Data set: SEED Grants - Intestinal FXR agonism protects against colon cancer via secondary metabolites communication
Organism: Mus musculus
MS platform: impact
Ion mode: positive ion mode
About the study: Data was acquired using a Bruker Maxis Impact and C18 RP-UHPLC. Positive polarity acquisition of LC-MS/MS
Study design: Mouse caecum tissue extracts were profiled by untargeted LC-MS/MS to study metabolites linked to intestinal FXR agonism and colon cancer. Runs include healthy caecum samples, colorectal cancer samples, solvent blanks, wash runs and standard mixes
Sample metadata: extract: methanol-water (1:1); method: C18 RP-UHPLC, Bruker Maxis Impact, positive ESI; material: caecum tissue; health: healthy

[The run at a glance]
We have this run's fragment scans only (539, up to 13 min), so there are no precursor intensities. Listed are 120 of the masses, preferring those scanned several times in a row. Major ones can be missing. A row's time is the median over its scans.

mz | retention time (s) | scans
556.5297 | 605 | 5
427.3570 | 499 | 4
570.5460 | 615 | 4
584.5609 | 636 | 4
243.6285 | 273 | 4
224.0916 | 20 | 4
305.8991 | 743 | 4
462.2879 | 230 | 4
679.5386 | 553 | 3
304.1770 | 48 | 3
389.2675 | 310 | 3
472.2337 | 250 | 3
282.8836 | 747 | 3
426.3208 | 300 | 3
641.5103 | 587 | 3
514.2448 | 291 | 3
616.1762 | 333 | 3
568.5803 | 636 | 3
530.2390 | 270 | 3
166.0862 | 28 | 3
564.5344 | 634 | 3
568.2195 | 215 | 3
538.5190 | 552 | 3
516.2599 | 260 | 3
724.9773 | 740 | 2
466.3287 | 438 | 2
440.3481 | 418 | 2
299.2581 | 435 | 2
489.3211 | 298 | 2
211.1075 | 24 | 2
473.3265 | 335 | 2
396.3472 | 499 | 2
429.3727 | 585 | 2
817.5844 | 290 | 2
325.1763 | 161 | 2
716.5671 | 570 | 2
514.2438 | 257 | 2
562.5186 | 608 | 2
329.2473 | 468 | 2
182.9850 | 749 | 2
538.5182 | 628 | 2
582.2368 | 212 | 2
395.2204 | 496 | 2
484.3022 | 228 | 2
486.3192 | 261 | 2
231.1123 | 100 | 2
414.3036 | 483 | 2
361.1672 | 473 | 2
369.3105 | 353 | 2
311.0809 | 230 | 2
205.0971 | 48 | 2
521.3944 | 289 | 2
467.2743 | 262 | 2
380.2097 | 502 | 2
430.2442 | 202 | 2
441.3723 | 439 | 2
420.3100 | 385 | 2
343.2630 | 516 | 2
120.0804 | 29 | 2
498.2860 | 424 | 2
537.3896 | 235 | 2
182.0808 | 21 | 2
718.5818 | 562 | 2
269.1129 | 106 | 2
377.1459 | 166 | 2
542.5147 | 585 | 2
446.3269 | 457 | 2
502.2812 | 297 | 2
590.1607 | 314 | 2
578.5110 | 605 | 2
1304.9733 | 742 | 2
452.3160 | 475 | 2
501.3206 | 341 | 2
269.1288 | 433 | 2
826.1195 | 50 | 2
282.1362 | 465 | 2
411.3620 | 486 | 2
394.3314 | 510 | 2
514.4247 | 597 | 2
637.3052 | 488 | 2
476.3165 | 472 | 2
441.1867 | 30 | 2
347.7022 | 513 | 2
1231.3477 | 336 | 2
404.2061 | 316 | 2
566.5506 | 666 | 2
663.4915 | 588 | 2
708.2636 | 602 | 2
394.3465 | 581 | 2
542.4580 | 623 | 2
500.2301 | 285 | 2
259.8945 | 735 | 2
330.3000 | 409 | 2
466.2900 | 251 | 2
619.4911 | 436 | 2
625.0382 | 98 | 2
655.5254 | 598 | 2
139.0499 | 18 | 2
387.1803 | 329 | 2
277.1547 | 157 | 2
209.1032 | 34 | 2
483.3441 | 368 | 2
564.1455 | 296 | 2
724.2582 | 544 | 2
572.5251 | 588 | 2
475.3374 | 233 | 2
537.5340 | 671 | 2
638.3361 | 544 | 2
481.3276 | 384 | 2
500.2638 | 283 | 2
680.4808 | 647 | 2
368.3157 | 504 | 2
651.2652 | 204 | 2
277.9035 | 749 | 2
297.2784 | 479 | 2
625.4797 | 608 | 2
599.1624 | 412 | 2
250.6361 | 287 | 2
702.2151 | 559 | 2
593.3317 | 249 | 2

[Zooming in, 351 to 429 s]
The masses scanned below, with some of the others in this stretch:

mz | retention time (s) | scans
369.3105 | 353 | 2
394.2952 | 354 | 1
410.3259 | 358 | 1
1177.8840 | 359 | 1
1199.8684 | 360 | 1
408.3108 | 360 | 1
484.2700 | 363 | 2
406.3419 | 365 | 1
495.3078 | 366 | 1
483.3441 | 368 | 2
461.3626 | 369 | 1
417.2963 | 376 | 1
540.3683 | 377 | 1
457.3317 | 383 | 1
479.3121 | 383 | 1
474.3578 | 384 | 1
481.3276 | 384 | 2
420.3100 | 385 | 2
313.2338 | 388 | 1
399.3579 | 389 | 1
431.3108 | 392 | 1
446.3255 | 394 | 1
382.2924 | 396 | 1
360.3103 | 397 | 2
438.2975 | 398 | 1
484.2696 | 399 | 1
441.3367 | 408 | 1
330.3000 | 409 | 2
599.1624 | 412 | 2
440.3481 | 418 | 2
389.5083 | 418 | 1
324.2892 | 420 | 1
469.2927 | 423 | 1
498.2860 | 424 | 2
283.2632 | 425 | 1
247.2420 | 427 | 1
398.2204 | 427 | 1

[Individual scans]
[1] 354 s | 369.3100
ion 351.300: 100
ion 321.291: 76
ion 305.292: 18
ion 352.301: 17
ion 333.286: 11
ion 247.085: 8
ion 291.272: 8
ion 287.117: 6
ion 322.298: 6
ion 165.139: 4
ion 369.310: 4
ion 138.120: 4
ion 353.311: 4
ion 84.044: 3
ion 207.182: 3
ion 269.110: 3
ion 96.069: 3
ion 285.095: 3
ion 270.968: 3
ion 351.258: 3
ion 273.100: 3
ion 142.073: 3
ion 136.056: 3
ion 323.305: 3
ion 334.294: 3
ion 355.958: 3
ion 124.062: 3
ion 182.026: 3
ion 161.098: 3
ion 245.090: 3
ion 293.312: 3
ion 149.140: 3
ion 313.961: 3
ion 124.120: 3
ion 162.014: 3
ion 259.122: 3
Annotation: Best ion formula, uncertain: C21H41N2O3+. A better scan would help confirm this.

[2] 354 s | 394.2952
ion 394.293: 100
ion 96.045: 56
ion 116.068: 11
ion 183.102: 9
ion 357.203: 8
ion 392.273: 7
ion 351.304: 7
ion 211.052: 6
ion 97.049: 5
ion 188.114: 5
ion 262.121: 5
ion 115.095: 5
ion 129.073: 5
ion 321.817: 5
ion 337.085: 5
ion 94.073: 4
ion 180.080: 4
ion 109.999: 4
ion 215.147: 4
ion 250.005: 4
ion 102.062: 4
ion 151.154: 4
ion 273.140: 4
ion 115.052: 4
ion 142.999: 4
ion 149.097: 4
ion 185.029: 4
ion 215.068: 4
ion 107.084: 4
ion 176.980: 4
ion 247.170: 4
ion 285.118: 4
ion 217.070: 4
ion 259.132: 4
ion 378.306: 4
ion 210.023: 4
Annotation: Best ion formula, uncertain: C23H40NO4+.
Fragment ions: 96.045: C5H6NO+ | 180.080: C13H10N+ | 183.102: C10H15O3+ | 247.170: C16H23O2+ loss of C7H17NO2 | 394.293: precursor

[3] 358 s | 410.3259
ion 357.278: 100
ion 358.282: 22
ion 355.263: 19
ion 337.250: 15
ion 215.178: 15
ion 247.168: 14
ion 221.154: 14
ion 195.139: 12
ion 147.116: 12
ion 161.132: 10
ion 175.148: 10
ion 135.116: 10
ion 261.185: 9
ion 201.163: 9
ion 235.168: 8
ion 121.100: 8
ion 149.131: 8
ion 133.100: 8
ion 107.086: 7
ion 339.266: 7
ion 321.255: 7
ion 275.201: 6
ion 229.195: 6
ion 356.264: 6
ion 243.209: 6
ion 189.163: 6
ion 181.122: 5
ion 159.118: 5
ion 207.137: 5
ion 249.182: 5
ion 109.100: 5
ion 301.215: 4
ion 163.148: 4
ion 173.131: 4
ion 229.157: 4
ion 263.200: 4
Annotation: Likely ChenoDeoxyCholic acid, CC(CCC(=O)O)C1CCC2C3C(O)CC4CC(O)CCC4(C)C3CCC12C or a close isomer (C24H40O4, [M+NH4]+). Likely class: Steroids and steroid derivatives.
Fragment ions: 107.086: C8H11+ | 121.100: C9H13+ | 133.100: C10H13+ | 135.116: C10H15+ | 147.116: C11H15+ | 161.132: C12H17+ | 163.148: C12H19+ | 175.148: C13H19+ | 181.122: C11H17O2+ | 189.163: C14H21+ | 201.163: C15H21+ | 207.137: C13H19O2+ | 215.178: C16H23+ | 221.154: C14H21O2+ loss of C10H23NO2 | 263.200: C17H27O2+ loss of C7H17NO2 | 357.278: C24H37O2+ loss of 2 H2O + NH3

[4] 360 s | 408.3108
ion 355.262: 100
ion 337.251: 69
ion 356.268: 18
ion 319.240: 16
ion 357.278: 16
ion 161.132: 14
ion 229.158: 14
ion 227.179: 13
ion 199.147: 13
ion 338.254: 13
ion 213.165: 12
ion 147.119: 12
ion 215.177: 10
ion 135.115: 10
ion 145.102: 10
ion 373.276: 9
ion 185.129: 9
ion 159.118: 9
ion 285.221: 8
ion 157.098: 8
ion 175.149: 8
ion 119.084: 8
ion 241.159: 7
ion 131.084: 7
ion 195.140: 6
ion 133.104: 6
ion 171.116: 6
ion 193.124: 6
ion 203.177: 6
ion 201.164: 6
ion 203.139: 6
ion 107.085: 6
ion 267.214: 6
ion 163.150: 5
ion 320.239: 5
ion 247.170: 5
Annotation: Tentatively 7alpha-hydroxy-3-oxo-5beta-cholan-24-oate, CC(CCC(=O)O)C1CCC2C3C(O)CC4CC(=O)CCC4(C)C3CCC12C or a related isomer (C24H38O4, [M+NH4]+). A better scan would help confirm this.
Fragment ions: 107.085: C8H11+ | 161.132: C12H17+ | 171.116: C13H15+ | 199.147: C15H19+ | 337.251: C24H33O+ | 355.262: C24H35O2+ loss of 2 H2O + NH3

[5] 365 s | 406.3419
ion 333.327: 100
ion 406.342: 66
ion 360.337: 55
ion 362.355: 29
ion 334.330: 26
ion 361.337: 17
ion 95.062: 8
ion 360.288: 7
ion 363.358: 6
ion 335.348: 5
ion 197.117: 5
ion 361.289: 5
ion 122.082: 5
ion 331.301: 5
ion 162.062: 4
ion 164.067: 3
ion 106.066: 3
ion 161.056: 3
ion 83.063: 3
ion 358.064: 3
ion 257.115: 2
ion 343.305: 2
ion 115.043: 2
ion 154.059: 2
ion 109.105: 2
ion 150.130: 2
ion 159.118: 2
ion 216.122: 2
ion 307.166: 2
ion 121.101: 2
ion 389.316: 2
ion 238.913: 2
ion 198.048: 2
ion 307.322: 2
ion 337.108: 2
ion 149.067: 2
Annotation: Precursor loses CH2O2 to 360.337. Ranked ion formulas (unconfirmed): C24H44N3O2+, score 0.57. The first would be C24H43N3O2 as [M+H]+. If C24H44N3O2+: fragment formulas: 360.337 C23H42N3+, 360.288 C23H38NO2+, 333.327 C22H41N2+.

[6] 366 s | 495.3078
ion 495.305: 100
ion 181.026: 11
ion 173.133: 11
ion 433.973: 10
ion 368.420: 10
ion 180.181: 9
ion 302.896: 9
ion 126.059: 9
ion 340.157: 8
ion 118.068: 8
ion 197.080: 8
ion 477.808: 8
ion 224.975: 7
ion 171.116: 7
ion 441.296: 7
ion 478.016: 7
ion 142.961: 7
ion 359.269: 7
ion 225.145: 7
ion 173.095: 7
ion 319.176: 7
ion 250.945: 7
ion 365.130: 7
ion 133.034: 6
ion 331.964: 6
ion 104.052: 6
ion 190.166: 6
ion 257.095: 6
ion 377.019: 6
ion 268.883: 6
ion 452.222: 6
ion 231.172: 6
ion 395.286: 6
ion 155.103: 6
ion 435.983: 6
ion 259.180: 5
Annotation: Composition C29H44NaO5+; not identified further. Another ion of the same compound would help confirm this.

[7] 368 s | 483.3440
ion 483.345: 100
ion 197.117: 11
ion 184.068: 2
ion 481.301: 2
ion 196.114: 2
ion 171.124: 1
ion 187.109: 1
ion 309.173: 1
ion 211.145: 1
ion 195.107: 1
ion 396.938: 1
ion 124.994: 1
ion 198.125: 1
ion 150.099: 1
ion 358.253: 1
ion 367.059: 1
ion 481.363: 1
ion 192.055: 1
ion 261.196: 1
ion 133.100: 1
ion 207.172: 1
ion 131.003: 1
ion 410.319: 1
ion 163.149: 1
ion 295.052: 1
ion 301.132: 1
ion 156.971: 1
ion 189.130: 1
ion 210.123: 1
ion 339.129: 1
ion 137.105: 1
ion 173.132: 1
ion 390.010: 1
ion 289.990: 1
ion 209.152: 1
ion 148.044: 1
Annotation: Best ion formula, uncertain: C29H48NaO4+.

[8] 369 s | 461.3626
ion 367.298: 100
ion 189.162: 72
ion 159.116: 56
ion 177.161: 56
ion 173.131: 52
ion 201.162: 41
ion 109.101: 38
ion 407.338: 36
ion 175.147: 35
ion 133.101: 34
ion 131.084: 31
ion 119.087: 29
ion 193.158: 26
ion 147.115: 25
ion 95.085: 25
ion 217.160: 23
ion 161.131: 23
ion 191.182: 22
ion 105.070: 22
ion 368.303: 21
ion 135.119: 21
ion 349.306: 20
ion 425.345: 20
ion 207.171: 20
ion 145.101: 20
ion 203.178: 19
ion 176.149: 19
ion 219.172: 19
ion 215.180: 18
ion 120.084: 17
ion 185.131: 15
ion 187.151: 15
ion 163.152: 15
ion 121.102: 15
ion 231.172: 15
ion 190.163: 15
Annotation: Best ion formula, uncertain: C29H49O4+. Another ion of the same compound would help confirm this.

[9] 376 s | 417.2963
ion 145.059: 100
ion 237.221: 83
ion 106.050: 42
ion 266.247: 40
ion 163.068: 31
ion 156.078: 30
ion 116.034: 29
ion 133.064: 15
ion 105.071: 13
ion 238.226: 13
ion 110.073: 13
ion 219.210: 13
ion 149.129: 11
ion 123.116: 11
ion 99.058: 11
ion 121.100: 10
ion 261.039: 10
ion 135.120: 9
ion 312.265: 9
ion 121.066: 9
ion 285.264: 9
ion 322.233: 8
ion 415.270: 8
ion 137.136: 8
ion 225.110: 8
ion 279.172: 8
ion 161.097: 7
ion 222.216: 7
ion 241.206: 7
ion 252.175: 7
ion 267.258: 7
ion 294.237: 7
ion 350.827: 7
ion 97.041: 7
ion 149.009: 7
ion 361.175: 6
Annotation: Ion C21H41N2O6+, likely [M+H]+ of C21H40N2O6; structure open.
Structure candidates for C21H40N2O6 [M+H]+, most likely first: 0.18 CCCCCCCCCCCCCC(O)CC(=O)NCC(=O)NC(CO)C(=O)O (in silico) | 0.04 CC(C)CCCCCCCCCCC(O)CC(=O)NCC(=O)NC(CO)C(=O)O (in silico) | 0.78 other
Fragment ions: 106.050: C3H8NO3+ | 116.034: C4H6NO3+ | 123.116: C9H15+ | 133.064: C9H9O+ | 149.129: C6H17N2O2+ | 219.210: C16H27+ loss of C5H14N2O6 | 237.221: C16H29O+ loss of C5H12N2O5 | 266.247: C17H32NO+ loss of C4H9NO5

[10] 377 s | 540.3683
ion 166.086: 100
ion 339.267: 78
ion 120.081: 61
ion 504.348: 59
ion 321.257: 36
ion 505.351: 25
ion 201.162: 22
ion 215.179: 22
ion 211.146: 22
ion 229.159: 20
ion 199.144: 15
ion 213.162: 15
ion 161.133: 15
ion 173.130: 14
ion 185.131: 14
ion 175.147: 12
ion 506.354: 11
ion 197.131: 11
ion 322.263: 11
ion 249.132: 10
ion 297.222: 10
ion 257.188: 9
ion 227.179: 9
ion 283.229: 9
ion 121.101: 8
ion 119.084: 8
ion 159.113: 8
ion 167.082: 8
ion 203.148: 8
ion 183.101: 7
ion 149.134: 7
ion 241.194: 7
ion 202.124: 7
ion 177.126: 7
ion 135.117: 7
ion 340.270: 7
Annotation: Likely Phe-DCA, CC(CCC(=O)NC(Cc1ccccc1)C(=O)O)C1CCC2C3CCC4CC(O)CCC4(C)C3CC(O)C12C (C33H49NO5, [M+H]+). Likely class: Steroids and steroid derivatives.
Structure candidates for C33H49NO5 [M+H]+, most likely first: 0.71 Phe-DCA, CC(CCC(=O)NC(Cc1ccccc1)C(=O)O)C1CCC2C3CCC4CC(O)CCC4(C)C3CC(O)C12C | 0.04 Phenylalanine conjugated chenodeoxycholic acid, CC(CCC(=O)NC(Cc1ccccc1)C(=O)O)C1CCC2C3C(O)CC4CC(O)CCC4(C)C3CCC12C | 0.25 other
Fragment ions: 120.081: C8H10N+ phenylalanine immonium | 121.101: C9H13+ | 135.117: C10H15+ | 166.086: C9H12NO2+ | 183.101: C10H15O3+ | 197.131: C15H17+ | 215.179: C16H23+ | 227.179: C17H23+ | 229.159: C16H21O+ | 241.194: C18H25+ | 297.222: C21H29O+ | 321.257: C24H33+ | 339.267: C24H35O+

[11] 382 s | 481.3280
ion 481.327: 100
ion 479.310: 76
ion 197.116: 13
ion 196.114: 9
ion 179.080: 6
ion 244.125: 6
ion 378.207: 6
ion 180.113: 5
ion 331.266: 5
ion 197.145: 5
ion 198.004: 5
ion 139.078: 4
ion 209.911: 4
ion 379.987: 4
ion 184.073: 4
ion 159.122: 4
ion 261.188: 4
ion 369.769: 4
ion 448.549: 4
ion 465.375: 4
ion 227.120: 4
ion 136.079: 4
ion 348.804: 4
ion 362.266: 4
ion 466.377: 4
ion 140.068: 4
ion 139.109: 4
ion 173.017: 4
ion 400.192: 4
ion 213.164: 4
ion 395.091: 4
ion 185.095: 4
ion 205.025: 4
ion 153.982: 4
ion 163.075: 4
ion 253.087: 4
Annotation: Composition C29H46NaO4+; not identified further. Another ion of the same compound would help confirm this.

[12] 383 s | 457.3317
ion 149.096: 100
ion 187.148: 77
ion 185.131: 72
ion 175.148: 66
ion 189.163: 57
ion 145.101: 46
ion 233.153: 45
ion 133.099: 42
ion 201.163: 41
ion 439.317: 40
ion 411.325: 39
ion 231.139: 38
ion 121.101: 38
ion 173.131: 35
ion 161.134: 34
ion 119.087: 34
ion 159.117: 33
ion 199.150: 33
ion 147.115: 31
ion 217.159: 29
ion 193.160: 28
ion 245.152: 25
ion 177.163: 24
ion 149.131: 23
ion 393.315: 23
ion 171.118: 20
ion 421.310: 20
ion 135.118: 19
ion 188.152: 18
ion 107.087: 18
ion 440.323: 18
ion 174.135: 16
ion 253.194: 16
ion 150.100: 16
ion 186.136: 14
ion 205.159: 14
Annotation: Composition C29H45O4+; not identified further. A better scan would help confirm this.

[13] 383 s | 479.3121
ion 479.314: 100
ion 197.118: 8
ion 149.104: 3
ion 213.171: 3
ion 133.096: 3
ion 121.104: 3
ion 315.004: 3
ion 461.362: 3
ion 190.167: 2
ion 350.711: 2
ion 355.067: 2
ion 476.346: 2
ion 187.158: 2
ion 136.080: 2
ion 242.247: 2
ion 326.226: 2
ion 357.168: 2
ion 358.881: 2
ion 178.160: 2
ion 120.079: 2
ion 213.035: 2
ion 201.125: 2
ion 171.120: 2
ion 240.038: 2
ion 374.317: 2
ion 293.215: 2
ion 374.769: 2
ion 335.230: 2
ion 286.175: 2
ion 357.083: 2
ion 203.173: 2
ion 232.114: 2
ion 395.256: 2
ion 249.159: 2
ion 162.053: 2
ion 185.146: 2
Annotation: Best ion formula, uncertain: C29H44NaO4+. A better scan would help confirm this.

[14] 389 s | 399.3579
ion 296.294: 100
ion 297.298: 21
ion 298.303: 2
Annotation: Likely pendecamaine, CCCCCCCCCCCCCCCC(=O)NCCC[N+](C)(C)CC(=O)[O-] or a close isomer (C23H46N2O3, [M+H]+). Likely class: Carboxylic acids and derivatives.
Fragment ions: 296.294: C19H38NO+ loss of C4H9NO2

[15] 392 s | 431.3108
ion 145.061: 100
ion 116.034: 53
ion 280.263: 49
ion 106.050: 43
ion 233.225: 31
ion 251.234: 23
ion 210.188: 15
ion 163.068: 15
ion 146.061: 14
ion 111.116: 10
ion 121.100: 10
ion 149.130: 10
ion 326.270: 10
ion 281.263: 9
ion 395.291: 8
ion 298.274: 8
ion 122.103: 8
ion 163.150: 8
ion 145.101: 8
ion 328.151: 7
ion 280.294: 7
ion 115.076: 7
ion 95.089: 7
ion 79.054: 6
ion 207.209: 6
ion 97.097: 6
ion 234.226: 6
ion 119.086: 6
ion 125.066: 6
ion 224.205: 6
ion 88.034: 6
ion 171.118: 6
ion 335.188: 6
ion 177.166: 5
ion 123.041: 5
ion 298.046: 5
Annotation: Tentatively N-3-hydroxy-13-methyl-hexadecanoyl glycyl-serine, CC(C)CCCCCCCCCCCC(O)CC(=O)NCC(=O)NC(CO)C(=O)O or a related isomer (C22H42N2O6, [M+H]+). Likely class: Carboxylic acids and derivatives.
Fragment ions: 79.054: C6H7+ | 106.050: C3H8NO3+ | 111.116: C8H15+ | 115.076: C6H11O2+ | 116.034: C4H6NO3+ | 121.100: C9H13+ | 145.061: C5H9N2O3+ | 145.101: C11H13+ | 233.225: C17H29+ loss of C5H14N2O6 | 280.263: C18H34NO+ loss of C4H9NO5 | 298.274: C18H36NO2+ loss of C4H7NO4 | 326.270: C19H36NO3+ loss of C3H7NO3

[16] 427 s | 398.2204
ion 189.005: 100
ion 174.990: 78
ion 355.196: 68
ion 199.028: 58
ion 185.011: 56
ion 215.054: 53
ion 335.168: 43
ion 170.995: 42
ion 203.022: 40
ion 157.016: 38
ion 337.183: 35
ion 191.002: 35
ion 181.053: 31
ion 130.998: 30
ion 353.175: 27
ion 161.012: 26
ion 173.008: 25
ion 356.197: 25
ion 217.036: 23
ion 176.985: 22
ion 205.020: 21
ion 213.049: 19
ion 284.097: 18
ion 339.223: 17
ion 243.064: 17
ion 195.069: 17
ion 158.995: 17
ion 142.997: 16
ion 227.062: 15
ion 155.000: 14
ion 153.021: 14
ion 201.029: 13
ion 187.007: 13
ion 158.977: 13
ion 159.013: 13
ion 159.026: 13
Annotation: Low-mass fragments fit 173.008 C6H5O6+, 142.997 C5H3O5+.

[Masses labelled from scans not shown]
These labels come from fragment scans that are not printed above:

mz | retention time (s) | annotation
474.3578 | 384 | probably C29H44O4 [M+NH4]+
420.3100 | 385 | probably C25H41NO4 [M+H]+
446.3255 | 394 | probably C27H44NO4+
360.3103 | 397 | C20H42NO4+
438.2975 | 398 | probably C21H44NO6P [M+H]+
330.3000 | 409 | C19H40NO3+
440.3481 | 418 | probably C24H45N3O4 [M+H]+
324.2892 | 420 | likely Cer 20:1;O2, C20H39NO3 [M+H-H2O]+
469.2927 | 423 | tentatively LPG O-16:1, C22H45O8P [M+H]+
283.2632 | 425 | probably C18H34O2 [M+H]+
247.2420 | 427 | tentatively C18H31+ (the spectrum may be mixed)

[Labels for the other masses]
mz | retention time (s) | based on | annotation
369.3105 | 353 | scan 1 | tentatively C21H41N2O3+
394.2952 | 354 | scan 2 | tentatively C23H40NO4+
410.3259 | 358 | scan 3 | likely ChenoDeoxyCholic acid or an isomer, C24H40O4 [M+NH4]+
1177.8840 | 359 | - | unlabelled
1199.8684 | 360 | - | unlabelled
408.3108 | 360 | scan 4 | tentatively 7alpha-hydroxy-3-oxo-5beta-cholan-24-oate or an isomer, C24H38O4 [M+NH4]+
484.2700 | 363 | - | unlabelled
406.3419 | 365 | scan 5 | unlabelled
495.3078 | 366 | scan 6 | probably C29H44NaO5+
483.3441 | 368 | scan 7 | tentatively C29H48NaO4+
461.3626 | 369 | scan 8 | tentatively C29H49O4+
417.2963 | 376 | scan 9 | probably C21H40N2O6 [M+H]+
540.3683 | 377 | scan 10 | likely Phe-DCA, C33H49NO5 [M+H]+
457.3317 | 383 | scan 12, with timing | probably [M+H]+ of the molecule that gives 474.3578 (C29H44O4)
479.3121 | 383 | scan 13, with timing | probably [M+Na]+ of the molecule that gives 474.3578 (C29H44O4)
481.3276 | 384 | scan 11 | probably C29H46NaO4+
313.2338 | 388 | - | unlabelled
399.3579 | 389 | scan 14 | likely pendecamaine or an isomer, C23H46N2O3 [M+H]+, usually a lab contaminant
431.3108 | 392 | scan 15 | tentatively N-3-hydroxy-13-methyl-hexadecanoyl glycyl-serine or an isomer, C22H42N2O6 [M+H]+
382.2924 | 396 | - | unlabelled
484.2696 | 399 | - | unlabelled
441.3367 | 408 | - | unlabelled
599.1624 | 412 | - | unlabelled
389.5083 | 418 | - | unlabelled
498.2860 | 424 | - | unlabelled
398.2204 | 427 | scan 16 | unlabelled

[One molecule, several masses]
- At 384 s, 3 masses probably come from one molecule, C29H44O4: 474.3578 [M+NH4]+, 457.3317 [M+H]+ and 479.3121 [M+Na]+.